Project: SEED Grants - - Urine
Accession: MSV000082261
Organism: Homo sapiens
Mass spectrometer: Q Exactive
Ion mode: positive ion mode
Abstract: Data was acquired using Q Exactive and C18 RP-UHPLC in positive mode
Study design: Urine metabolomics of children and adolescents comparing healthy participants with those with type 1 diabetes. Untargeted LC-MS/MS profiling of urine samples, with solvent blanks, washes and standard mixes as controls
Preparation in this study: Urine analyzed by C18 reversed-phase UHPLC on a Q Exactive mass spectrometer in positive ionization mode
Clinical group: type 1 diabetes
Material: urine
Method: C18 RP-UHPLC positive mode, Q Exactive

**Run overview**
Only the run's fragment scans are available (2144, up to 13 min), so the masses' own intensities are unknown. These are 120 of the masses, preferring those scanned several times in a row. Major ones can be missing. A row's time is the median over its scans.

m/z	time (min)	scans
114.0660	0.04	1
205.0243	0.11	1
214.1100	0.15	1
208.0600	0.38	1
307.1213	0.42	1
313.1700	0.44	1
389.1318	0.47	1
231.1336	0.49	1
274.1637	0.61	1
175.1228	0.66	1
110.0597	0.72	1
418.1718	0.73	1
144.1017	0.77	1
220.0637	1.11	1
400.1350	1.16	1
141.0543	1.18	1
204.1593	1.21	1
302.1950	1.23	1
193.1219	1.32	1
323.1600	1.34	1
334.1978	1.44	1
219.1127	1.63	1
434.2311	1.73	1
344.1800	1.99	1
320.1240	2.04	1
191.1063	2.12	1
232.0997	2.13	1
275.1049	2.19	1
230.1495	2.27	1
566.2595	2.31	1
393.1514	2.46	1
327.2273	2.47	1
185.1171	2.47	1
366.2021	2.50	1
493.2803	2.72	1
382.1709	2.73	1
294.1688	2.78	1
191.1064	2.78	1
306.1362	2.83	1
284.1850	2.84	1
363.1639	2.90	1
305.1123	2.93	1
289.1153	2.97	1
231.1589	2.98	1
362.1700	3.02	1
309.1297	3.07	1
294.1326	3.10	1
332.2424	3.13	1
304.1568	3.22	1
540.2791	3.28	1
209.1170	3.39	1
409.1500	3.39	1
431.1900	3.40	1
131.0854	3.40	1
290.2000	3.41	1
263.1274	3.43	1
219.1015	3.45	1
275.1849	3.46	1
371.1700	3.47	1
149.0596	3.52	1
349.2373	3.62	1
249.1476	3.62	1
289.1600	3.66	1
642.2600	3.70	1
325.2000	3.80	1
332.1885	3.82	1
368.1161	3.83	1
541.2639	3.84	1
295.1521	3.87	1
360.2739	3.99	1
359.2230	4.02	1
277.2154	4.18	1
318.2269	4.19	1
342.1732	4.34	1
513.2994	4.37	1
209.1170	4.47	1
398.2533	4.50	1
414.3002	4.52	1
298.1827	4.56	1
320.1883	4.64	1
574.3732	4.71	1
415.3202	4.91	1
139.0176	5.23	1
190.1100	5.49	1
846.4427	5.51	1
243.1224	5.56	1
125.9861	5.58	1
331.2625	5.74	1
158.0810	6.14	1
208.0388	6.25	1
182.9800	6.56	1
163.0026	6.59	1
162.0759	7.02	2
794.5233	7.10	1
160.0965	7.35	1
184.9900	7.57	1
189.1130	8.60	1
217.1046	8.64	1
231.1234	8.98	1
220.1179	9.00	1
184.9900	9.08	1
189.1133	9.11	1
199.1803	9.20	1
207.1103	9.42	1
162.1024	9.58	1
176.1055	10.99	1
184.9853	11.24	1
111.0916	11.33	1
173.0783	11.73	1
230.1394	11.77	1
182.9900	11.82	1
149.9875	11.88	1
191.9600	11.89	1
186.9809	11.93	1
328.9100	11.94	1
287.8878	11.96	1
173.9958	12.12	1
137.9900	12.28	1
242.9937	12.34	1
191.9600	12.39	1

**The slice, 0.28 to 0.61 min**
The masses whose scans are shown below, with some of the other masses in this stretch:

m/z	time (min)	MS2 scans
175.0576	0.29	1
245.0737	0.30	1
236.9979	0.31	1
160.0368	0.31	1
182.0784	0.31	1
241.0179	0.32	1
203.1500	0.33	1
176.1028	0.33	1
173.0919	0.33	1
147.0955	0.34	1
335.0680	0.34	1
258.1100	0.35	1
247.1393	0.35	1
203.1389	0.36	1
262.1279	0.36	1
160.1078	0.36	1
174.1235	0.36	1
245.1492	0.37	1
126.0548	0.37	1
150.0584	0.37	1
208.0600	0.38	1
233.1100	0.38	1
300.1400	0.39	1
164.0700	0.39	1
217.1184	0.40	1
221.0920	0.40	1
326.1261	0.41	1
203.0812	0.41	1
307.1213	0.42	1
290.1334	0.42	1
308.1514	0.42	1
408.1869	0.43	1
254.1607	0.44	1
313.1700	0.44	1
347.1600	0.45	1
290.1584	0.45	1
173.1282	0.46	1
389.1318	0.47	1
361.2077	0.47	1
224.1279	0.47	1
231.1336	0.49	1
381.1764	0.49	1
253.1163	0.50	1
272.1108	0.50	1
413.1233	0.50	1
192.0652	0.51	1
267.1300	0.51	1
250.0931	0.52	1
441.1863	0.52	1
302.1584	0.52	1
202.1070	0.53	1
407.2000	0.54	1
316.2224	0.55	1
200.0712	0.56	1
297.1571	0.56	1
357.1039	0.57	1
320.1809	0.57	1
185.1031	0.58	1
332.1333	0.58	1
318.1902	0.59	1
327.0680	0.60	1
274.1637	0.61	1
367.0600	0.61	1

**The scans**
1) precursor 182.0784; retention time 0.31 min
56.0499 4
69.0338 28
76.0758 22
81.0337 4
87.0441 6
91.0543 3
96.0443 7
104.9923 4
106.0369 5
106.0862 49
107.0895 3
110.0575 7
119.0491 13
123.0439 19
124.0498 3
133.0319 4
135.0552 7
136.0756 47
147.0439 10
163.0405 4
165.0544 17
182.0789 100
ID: Ion formula probably C7H13NNaO3+. Confidence 0.57.
Peak assignments: 56.0499 C3H6N+ | 69.0338 C4H5O+ | 76.0758 C3H10NO+ | 81.0337 C5H5O+ | 87.0441 C4H7O2+ (loss of C3H6NNaO) | 91.0543 C7H7+ | 96.0443 C5H6NO+ | 106.0862 C4H12NO2+ (loss of C3HNaO) | 110.0575 C4H9NNaO+ (loss of C3H4O2) | 123.0439 C7H7O2+ | 182.0789 C7H13NNaO3+ precursor

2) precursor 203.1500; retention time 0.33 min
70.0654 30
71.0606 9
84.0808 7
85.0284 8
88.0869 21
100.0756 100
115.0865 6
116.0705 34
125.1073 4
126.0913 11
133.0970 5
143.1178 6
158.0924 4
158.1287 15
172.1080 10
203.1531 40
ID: C8H19N4O2+; most likely C8H18N4O2 as [M+H]+. No structure assigned. Confidence 0.96.
Chance of each structure for C8H18N4O2 [M+H]+: Symmetric dimethylarginine, CN=C(NC)NCCCC(N)C(=O)O 0.42 | other 0.58
Peak assignments: 70.0654 C4H8N+ | 71.0606 C3H7N2+ | 84.0808 C5H10N+ | 85.0284 C4H5O2+ | 88.0869 C3H10N3+ | 100.0756 C5H10NO+ | 115.0865 C5H11N2O+ (loss of C3H8N2O) | 116.0705 C5H10NO2+ (loss of C3H9N3) | 125.1073 C7H13N2+ (loss of CH6N2O2) | 126.0913 C7H12NO+ (loss of CH7N3O) | 133.0970 C5H13N2O2+ (loss of C3H6N2) | 143.1178 C7H15N2O+ (loss of CH4N2O) | 158.0924 C6H12N3O2+ (loss of C2H7N) | 158.1287 C7H16N3O+ (loss of CH3NO) | 172.1080 C7H14N3O2+ (loss of CH5N)

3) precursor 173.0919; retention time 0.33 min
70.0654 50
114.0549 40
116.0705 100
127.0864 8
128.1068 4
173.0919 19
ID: The ion is C7H13N2O3+. Confidence 1.00. Likely class: Carboxylic acids and derivatives.
Peak assignments: 70.0654 C4H8N+ | 114.0549 C5H8NO2+ (loss of C2H5NO) | 116.0705 C5H10NO2+ (loss of C2H3NO) | 127.0864 C6H11N2O+ (loss of CH2O2) | 173.0919 C7H13N2O3+ precursor

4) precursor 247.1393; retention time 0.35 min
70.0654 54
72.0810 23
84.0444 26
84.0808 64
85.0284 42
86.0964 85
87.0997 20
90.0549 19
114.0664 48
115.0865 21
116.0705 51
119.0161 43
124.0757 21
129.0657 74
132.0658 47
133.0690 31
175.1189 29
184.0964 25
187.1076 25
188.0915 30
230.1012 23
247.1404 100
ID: By mass alone: 132.0658 C5H10NO3+, 129.0657 C5H9N2O2+, 116.0705 C5H10NO2+, 115.0865 C5H11N2O+, 90.0549 C3H8NO2+, 86.0964 C5H12N+, 84.0808 C5H10N+, 84.0444 C4H6NO+, 72.0810 C4H10N+, 70.0654 C4H8N+. Candidate ion formulas, none certain: C9H19N4O4+ 0.21. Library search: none.

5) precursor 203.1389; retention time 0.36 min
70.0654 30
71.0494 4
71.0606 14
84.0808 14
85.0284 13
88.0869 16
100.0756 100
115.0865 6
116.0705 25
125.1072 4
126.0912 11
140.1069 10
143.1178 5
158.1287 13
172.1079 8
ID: The ion is C9H19N2O3+. Confidence 1.00.
Peak assignments: 70.0654 C4H8N+ | 71.0494 C4H7O+ | 71.0606 C3H7N2+ | 84.0808 C5H10N+ | 85.0284 C4H5O2+ | 100.0756 C5H10NO+ | 115.0865 C5H11N2O+ (loss of C4H8O2) | 116.0705 C5H10NO2+ (loss of C4H9NO) | 125.1072 C7H13N2+ (loss of C2H6O3) | 126.0912 C7H12NO+ (loss of C2H7NO2) | 140.1069 C8H14NO+ (loss of CH5NO2) | 143.1178 C7H15N2O+ (loss of C2H4O2)

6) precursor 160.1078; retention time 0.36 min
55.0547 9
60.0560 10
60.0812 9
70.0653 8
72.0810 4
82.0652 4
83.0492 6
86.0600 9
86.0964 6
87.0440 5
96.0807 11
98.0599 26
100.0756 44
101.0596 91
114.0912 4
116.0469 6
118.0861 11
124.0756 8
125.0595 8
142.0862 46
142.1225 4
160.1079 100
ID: C6H14N3O2+; most likely C6H13N3O2 as [M+H]+. No structure assigned. Confidence 0.94.
Chance of each structure for C6H13N3O2 [M+H]+: delta-guanidinovaleric acid, N=C(N)NCCCCC(=O)O 0.14 | other 0.86
Peak assignments: 55.0547 C4H7+ | 60.0812 C3H10N+ | 70.0653 C4H8N+ (loss of C2H6N2O2) | 72.0810 C4H10N+ (loss of C2H4N2O2) | 82.0652 C5H8N+ (loss of CH6N2O2) | 83.0492 C5H7O+ (loss of CH7N3O) | 86.0600 C4H8NO+ (loss of C2H6N2O) | 86.0964 C5H12N+ (loss of CH2N2O2) | 87.0440 C4H7O2+ (loss of C2H7N3) | 98.0599 C5H8NO+ (loss of CH6N2O) | 100.0756 C5H10NO+ (loss of CH4N2O) | 101.0596 C5H9O2+ (loss of CH5N3) | 118.0861 C5H12NO2+ (loss of CH2N2) | 160.1079 C6H14N3O2+ precursor

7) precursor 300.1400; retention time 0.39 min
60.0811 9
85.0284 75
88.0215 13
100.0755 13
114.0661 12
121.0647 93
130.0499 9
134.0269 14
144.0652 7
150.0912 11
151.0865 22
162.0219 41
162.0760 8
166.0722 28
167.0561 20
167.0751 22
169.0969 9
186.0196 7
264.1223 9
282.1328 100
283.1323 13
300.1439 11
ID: By mass alone: 166.0722 C6H8N5O+, 150.0912 C9H12NO+, 144.0652 C6H10NO3+, 130.0499 C5H8NO3+, 121.0647 C8H9O+, 100.0755 C5H10NO+, 85.0284 C4H5O2+, 60.0811 C3H10N+. No confident formula. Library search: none.

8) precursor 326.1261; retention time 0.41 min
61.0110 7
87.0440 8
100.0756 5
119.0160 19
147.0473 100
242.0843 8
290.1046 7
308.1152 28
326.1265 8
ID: C12H24NO7S+; most likely C12H23NO7S as [M+H]+. No structure assigned. Confidence 0.86.
Peak assignments: 61.0110 C2H5S+ | 87.0440 C4H7O2+ | 100.0756 C5H10NO+ | 119.0160 C4H7O2S+ | 147.0473 C6H11O2S+ | 242.0843 C11H16NO3S+ | 290.1046 C12H20NO5S+ (loss of 2 H2O) | 308.1152 C12H22NO6S+ (loss of H2O) | 326.1265 C12H24NO7S+ precursor

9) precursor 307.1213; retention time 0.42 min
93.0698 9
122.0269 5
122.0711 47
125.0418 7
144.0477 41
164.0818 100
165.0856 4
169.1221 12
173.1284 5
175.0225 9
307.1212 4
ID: C14H19N4O2S+; most likely C14H19N4O2S as [M]+. No structure assigned. Confidence 0.94. Likely class: Diazines.
Chance of each structure for C14H19N4O2S [M]+: CC(=O)Nc1nc(C)ncc1C[n+]1csc(CCO)c1C (in silico) 0.20 | CC(=O)OCCc1sc[n+](Cc2cnc(C)nc2N)c1C 0.09 | CC(=O)Nc1ccc(C[n+]2csc(CCO)c2C)c(N)n1 0.03 | other 0.68
Peak assignments: 93.0698 C7H9+ | 122.0269 C3H8NO2S+ | 122.0711 C6H8N3+ | 125.0418 C7H9S+ | 144.0477 C6H10NOS+ | 164.0818 C8H10N3O+ | 169.1221 C10H17O2+ | 307.1212 C14H19N4O2S+ precursor

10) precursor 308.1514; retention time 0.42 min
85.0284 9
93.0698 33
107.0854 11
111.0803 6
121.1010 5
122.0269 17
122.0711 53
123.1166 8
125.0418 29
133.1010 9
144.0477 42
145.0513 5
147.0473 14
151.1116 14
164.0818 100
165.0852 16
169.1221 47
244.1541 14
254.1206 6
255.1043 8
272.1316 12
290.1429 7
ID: C13H26NO5S+; most likely C13H25NO5S as [M+H]+. No structure assigned. Confidence 0.84.
Peak assignments: 85.0284 C4H5O2+ | 93.0698 C7H9+ | 107.0854 C8H11+ | 111.0803 C7H11O+ | 121.1010 C9H13+ | 122.0269 C3H8NO2S+ | 123.1166 C9H15+ | 125.0418 C7H9S+ | 133.1010 C10H13+ | 144.0477 C6H10NOS+ | 147.0473 C6H11O2S+ | 151.1116 C10H15O+ | 169.1221 C10H17O2+ | 244.1541 C12H22NO4+ (loss of CH4OS) | 254.1206 C13H20NO2S+ (loss of 3 H2O) | 255.1043 C13H19O3S+ (loss of 2 H2O + NH3) | 272.1316 C13H22NO3S+ (loss of 2 H2O) | 290.1429 C13H24NO4S+ (loss of H2O)

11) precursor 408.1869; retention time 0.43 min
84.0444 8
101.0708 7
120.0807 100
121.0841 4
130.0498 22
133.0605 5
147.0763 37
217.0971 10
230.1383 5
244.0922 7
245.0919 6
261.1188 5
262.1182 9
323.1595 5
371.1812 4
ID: Likely Phe-Asn-Gln, NC(=O)CCC(NC(=O)C(CC(N)=O)NC(=O)C(N)Cc1ccccc1)C(=O)O or a close isomer (C18H25N5O6, [M+H]+). Confidence 0.73.
Peak assignments: 84.0444 C4H6NO+ | 101.0708 C4H9N2O+ | 120.0807 C8H10N+ | 130.0498 C5H8NO3+ | 133.0605 C4H9N2O3+ | 147.0763 C5H11N2O3+ | 217.0971 C12H13N2O2+ | 230.1383 C11H20NO4+ | 244.0922 C9H14N3O5+ | 245.0919 C13H13N2O3+ | 261.1188 C9H17N4O5+ | 262.1182 C13H16N3O3+ | 323.1595 C16H23N2O5+ (loss of C2H3N3O)

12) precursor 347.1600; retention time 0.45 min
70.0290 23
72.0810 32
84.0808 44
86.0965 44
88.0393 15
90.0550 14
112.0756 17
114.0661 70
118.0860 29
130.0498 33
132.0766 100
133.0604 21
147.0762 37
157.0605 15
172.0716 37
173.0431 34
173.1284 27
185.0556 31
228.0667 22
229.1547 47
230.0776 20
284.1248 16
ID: By mass alone: 173.1284 C8H17N2O2+, 157.0605 C6H9N2O3+, 147.0762 C5H11N2O3+, 130.0498 C5H8NO3+, 118.0860 C5H12NO2+, 114.0661 C4H8N3O+, 112.0756 C6H10NO+, 90.0550 C3H8NO2+, 88.0393 C3H6NO2+, 86.0965 C5H12N+, 84.0808 C5H10N+, 72.0810 C4H10N+, 70.0290 C3H4NO+. No confident formula. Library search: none.

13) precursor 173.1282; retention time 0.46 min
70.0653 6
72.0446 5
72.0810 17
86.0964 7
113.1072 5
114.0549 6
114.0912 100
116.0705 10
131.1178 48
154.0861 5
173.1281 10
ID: The ion is C8H17N2O2+. Confidence 1.00.
Peak assignments: 70.0653 C4H8N+ | 72.0446 C3H6NO+ | 72.0810 C4H10N+ | 86.0964 C5H12N+ (loss of C3H5NO2) | 113.1072 C6H13N2+ (loss of C2H4O2) | 114.0549 C5H8NO2+ (loss of C3H9N) | 114.0912 C6H12NO+ (loss of C2H5NO) | 116.0705 C5H10NO2+ (loss of C3H7N) | 131.1178 C6H15N2O+ (loss of C2H2O) | 173.1281 C8H17N2O2+ precursor

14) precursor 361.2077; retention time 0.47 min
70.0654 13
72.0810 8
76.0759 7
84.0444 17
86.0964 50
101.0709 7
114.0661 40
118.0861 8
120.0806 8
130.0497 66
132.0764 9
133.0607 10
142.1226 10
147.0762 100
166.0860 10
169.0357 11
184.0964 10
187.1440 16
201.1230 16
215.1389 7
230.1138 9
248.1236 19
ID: C15H29N4O6+; most likely C15H28N4O6 as [M+H]+. No structure assigned. Confidence 1.00.
Chance of each structure for C15H28N4O6 [M+H]+: Ile-Thr-Gln, CCC(C)C(N)C(=O)NC(C(=O)NC(CCC(N)=O)C(=O)O)C(C)O 0.07 | Leu-Thr-Gln, CC(C)CC(N)C(=O)NC(C(=O)NC(CCC(N)=O)C(=O)O)C(C)O 0.04 | other 0.89
Peak assignments: 70.0654 C4H8N+ | 72.0810 C4H10N+ | 76.0759 C3H10NO+ | 84.0444 C4H6NO+ | 86.0964 C5H12N+ | 101.0709 C4H9N2O+ | 114.0661 C4H8N3O+ | 118.0861 C5H12NO2+ | 120.0806 C8H10N+ | 130.0497 C5H8NO3+ | 132.0764 C4H10N3O2+ | 133.0607 C4H9N2O3+ | 142.1226 C8H16NO+ | 147.0762 C5H11N2O3+ | 166.0860 C9H12NO2+ | 169.0357 C5H5N4O3+ | 184.0964 C9H14NO3+ | 187.1440 C9H19N2O2+ | 201.1230 C9H17N2O3+ | 215.1389 C10H19N2O3+ | 230.1138 C9H16N3O4+ | 248.1236 C9H18N3O5+

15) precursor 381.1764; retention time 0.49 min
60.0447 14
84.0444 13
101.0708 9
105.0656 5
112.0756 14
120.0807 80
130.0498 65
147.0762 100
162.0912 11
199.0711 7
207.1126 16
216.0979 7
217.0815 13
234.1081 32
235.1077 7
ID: [M+H]+ of C17H24N4O6; a weak lead is Phe-Ser-Gln, NC(=O)CCC(NC(=O)C(CO)NC(=O)C(N)Cc1ccccc1)C(=O)O or something close to it. Confidence 0.63.
Peak assignments: 60.0447 C2H6NO+ | 84.0444 C4H6NO+ | 101.0708 C4H9N2O+ | 105.0656 C3H9N2O2+ | 112.0756 C6H10NO+ | 120.0807 C8H10N+ | 130.0498 C5H8NO3+ | 147.0762 C5H11N2O3+ | 162.0912 C10H12NO+ | 199.0711 C8H11N2O4+ | 207.1126 C11H15N2O2+ | 216.0979 C8H14N3O4+ | 217.0815 C8H13N2O5+ | 234.1081 C8H16N3O5+ | 235.1077 C12H15N2O3+

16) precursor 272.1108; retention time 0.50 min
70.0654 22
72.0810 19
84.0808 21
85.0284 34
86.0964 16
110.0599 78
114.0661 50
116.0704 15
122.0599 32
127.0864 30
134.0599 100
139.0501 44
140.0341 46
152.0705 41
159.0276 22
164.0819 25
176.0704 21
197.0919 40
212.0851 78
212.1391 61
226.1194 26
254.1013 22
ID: Mass differences fit H2O to 254.1013. By mass alone: 152.0705 C8H10NO2+, 140.0341 C6H6NO3+, 139.0501 C6H7N2O2+, 127.0864 C6H11N2O+, 122.0599 C7H8NO+, 116.0704 C5H10NO2+, 114.0661 C4H8N3O+, 110.0599 C6H8NO+, 86.0964 C5H12N+, 85.0284 C4H5O2+, 84.0808 C5H10N+, 72.0810 C4H10N+, 70.0654 C4H8N+. No confident formula. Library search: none.

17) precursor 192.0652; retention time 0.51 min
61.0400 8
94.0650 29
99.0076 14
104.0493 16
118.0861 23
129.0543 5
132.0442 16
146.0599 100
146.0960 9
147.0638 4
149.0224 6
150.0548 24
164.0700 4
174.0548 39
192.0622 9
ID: C10H10NO3+; most likely C10H9NO3 as [M+H]+. No structure assigned. Confidence 0.85.
Peak assignments: 94.0650 C6H8N+ (loss of C4H2O3) | 99.0076 C4H3O3+ (loss of C6H7N) | 104.0493 C7H6N+ (loss of C3H4O3) | 132.0442 C8H6NO+ (loss of C2H4O2) | 146.0599 C9H8NO+ (loss of CH2O2) | 149.0224 C8H5O3+ (loss of C2H5N) | 150.0548 C8H8NO2+ (loss of C2H2O) | 164.0700 C9H10NO2+ (loss of CO) | 174.0548 C10H8NO2+ (loss of H2O)

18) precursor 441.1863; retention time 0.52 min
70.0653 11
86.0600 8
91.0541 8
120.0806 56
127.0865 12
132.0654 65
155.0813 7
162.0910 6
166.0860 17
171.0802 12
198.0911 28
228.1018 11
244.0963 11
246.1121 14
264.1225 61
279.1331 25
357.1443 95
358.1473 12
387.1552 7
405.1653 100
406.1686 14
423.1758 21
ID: C20H29N2O9+; most likely C20H28N2O9 as [M+H]+. No structure assigned. Confidence 0.99.
Chance of each structure for C20H28N2O9 [M+H]+: O=C(CNC(Cc1ccccc1)C(=O)N1CC(O)CC1C(=O)O)C(O)C(O)C(O)CO (in silico) 0.19 | other 0.81
Peak assignments: 70.0653 C4H8N+ | 86.0600 C4H8NO+ | 91.0541 C7H7+ | 120.0806 C8H10N+ | 127.0865 C6H11N2O+ | 132.0654 C5H10NO3+ | 155.0813 C7H11N2O2+ | 162.0910 C10H12NO+ | 166.0860 C9H12NO2+ | 171.0802 C12H11O+ | 198.0911 C13H12NO+ | 228.1018 C14H14NO2+ | 244.0963 C14H14NO3+ | 246.1121 C14H16NO3+ | 264.1225 C14H18NO4+ | 279.1331 C14H19N2O4+ | 357.1443 C19H21N2O5+ | 387.1552 C20H23N2O6+ (loss of 3 H2O) | 405.1653 C20H25N2O7+ (loss of 2 H2O) | 423.1758 C20H27N2O8+ (loss of H2O)

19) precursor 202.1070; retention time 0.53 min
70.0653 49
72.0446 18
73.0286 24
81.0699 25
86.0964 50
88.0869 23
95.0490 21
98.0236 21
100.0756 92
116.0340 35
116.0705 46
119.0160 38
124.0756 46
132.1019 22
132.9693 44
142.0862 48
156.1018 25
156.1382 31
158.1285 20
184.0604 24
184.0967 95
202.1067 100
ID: The ion is C9H16NO4+. Confidence 1.00.
Peak assignments: 70.0653 C4H8N+ | 72.0446 C3H6NO+ | 73.0286 C3H5O2+ | 81.0699 C6H9+ | 86.0964 C5H12N+ | 95.0490 C6H7O+ | 98.0236 C4H4NO2+ | 100.0756 C5H10NO+ | 116.0340 C4H6NO3+ (loss of C5H10O) | 116.0705 C5H10NO2+ (loss of C4H6O2) | 124.0756 C7H10NO+ (loss of C2H6O3) | 132.1019 C6H14NO2+ (loss of C3H2O2) | 142.0862 C7H12NO2+ (loss of C2H4O2) | 156.1018 C8H14NO2+ (loss of CH2O2) | 184.0967 C9H14NO3+ (loss of H2O) | 202.1067 C9H16NO4+ precursor

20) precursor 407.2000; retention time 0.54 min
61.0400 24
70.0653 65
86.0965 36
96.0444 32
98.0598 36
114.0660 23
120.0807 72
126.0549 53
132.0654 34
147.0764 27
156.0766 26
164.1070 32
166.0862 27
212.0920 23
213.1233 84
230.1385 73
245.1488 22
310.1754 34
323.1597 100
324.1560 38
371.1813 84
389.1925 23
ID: Mass differences fit C6H10O5 to 245.1488. By mass alone: 164.1070 C10H14NO+, 156.0766 C6H10N3O2+, 147.0764 C5H11N2O3+, 132.0654 C5H10NO3+, 126.0549 C6H8NO2+, 120.0807 C8H10N+, 114.0660 C4H8N3O+, 96.0444 C5H6NO+, 86.0965 C5H12N+, 70.0653 C4H8N+. Candidate ion formulas, none certain: C17H31N2O9+ 0.17. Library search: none.

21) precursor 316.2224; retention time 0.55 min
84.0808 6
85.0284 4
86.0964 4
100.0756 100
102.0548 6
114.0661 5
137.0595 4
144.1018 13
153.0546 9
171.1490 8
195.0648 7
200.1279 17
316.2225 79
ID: C15H30N3O4+; most likely C15H29N3O4 as [M+H]+. No structure assigned. Confidence 0.90.
Peak assignments: 84.0808 C5H10N+ | 85.0284 C4H5O2+ | 86.0964 C5H12N+ | 100.0756 C5H10NO+ | 102.0548 C4H8NO2+ | 114.0661 C4H8N3O+ | 137.0595 C8H9O2+ | 144.1018 C7H14NO2+ | 153.0546 C8H9O3+ | 171.1490 C9H19N2O+ | 200.1279 C10H18NO3+ | 316.2225 C15H30N3O4+ precursor

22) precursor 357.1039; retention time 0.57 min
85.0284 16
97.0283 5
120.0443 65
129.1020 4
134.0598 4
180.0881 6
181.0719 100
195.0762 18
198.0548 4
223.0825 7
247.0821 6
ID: C13H17N4O8+; most likely C13H16N4O8 as [M+H]+. No structure assigned. Confidence 0.77.
Peak assignments: 85.0284 C4H5O2+ | 97.0283 C5H5O2+ | 120.0443 C7H6NO+ | 129.1020 C6H13N2O+ | 134.0598 C8H8NO+ | 181.0719 C7H9N4O2+ | 195.0762 C9H11N2O3+ | 198.0548 C12H8NO2+ | 223.0825 C9H11N4O3+

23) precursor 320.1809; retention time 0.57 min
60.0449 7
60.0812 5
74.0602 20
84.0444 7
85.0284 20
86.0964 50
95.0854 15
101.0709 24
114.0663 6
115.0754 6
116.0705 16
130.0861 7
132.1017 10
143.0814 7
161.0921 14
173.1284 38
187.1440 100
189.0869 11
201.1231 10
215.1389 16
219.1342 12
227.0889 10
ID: C13H26N3O6+; most likely C13H25N3O6 as [M+H]+. No structure assigned. Confidence 0.95.
Peak assignments: 60.0449 C2H6NO+ | 60.0812 C3H10N+ | 74.0602 C3H8NO+ | 84.0444 C4H6NO+ | 85.0284 C4H5O2+ | 86.0964 C5H12N+ | 95.0854 C7H11+ | 101.0709 C4H9N2O+ | 114.0663 C4H8N3O+ | 115.0754 C6H11O2+ | 116.0705 C5H10NO2+ | 130.0861 C6H12NO2+ | 132.1017 C6H14NO2+ | 143.0814 C6H11N2O2+ | 161.0921 C6H13N2O3+ | 173.1284 C8H17N2O2+ | 187.1440 C9H19N2O2+ | 189.0869 C7H13N2O4+ | 201.1231 C9H17N2O3+ | 215.1389 C10H19N2O3+ | 219.1342 C9H19N2O4+

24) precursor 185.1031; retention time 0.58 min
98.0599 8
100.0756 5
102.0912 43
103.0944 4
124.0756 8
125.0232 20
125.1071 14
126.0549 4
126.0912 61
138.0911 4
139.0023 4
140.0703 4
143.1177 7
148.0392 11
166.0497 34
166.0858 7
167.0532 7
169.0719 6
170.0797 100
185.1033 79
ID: The ion is C7H13N4O2+. Possibly formed in the source. Confidence 0.95.
Peak assignments: 98.0599 C5H8NO+ (loss of C2H5N3O) | 100.0756 C5H10NO+ (loss of C2H3N3O) | 102.0912 C5H12NO+ (loss of C2HN3O) | 126.0549 C6H8NO2+ (loss of CH5N3) | 169.0719 C6H9N4O2+ (loss of CH4) | 170.0797 C6H10N4O2+• | 185.1033 C7H13N4O2+ precursor

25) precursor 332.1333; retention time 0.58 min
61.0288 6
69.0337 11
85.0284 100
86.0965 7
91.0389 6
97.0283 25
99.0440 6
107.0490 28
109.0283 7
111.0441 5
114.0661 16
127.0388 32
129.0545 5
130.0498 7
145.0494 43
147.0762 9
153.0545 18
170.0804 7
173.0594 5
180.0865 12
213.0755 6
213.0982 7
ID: The ion is C14H22NO8+. Confidence 0.98.
Peak assignments: 61.0288 C2H5O2+ | 69.0337 C4H5O+ | 85.0284 C4H5O2+ | 91.0389 C3H7O3+ | 97.0283 C5H5O2+ | 99.0440 C5H7O2+ | 107.0490 C7H7O+ | 109.0283 C6H5O2+ | 111.0441 C6H7O2+ | 127.0388 C6H7O3+ | 129.0545 C6H9O3+ | 145.0494 C6H9O4+ | 153.0545 C8H9O3+ | 170.0804 C8H12NO3+ | 173.0594 C11H9O2+ | 180.0865 C6H14NO5+ | 213.0755 C10H13O5+

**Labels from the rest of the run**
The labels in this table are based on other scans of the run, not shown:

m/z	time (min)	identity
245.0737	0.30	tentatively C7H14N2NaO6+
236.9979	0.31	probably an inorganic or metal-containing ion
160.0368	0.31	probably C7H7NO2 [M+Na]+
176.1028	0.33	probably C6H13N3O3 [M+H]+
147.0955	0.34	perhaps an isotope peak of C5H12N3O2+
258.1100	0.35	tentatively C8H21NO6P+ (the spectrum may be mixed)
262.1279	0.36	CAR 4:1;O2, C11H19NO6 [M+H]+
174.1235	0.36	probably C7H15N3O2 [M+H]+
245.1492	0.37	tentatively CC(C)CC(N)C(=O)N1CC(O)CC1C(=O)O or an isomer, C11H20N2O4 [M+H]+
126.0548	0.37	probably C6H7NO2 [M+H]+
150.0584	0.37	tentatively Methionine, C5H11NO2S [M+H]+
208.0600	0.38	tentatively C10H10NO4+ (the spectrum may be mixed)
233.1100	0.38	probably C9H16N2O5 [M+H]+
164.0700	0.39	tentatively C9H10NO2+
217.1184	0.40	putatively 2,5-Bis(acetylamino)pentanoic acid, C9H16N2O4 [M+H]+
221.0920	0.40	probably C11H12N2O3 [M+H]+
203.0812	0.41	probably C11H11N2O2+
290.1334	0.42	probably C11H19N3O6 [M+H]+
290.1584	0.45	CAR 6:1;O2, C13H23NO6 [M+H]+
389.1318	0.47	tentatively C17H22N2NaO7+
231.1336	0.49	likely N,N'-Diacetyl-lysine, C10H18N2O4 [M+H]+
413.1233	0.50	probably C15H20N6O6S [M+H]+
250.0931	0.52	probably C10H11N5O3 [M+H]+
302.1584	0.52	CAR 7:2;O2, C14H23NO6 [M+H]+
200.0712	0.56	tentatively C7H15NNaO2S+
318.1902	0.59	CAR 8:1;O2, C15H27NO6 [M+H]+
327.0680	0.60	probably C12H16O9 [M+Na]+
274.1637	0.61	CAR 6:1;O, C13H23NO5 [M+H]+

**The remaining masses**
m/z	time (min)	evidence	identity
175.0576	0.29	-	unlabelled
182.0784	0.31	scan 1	tentatively C7H13NNaO3+
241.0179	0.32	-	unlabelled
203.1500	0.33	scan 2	probably C8H18N4O2 [M+H]+
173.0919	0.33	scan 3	C7H13N2O3+
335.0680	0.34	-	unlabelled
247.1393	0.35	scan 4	unlabelled
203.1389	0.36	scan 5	C9H19N2O3+
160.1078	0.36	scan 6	probably C6H13N3O2 [M+H]+
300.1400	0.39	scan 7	unlabelled
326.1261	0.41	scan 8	probably C12H23NO7S [M+H]+
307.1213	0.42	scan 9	probably C14H19N4O2S [M]+
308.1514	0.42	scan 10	probably C13H25NO5S [M+H]+
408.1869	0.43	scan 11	likely Phe-Asn-Gln or an isomer, C18H25N5O6 [M+H]+
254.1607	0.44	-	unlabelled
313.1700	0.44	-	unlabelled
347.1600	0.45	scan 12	unlabelled
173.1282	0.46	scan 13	C8H17N2O2+
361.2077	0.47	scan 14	probably C15H28N4O6 [M+H]+
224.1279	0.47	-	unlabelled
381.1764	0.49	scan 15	tentatively Phe-Ser-Gln or an isomer, C17H24N4O6 [M+H]+
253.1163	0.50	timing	probably [M+Na]+ of the molecule that gives 231.1336 (likely N,N'-Diacetyl-lysine)
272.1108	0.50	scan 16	unlabelled
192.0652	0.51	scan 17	probably C10H9NO3 [M+H]+
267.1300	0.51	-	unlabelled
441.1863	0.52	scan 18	probably C20H28N2O9 [M+H]+
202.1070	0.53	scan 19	C9H16NO4+
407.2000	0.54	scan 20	unlabelled
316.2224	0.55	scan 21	probably C15H29N3O4 [M+H]+
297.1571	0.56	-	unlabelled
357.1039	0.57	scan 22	probably C13H16N4O8 [M+H]+
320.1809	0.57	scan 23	probably C13H25N3O6 [M+H]+
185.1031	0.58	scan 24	probably C7H13N4O2+
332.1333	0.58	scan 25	C14H22NO8+
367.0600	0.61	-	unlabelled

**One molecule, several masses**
- At 0.49 min, 2 masses probably come from one molecule, likely N,N'-Diacetyl-lysine (C10H18N2O4): 231.1336 [M+H]+ and 253.1163 [M+Na]+.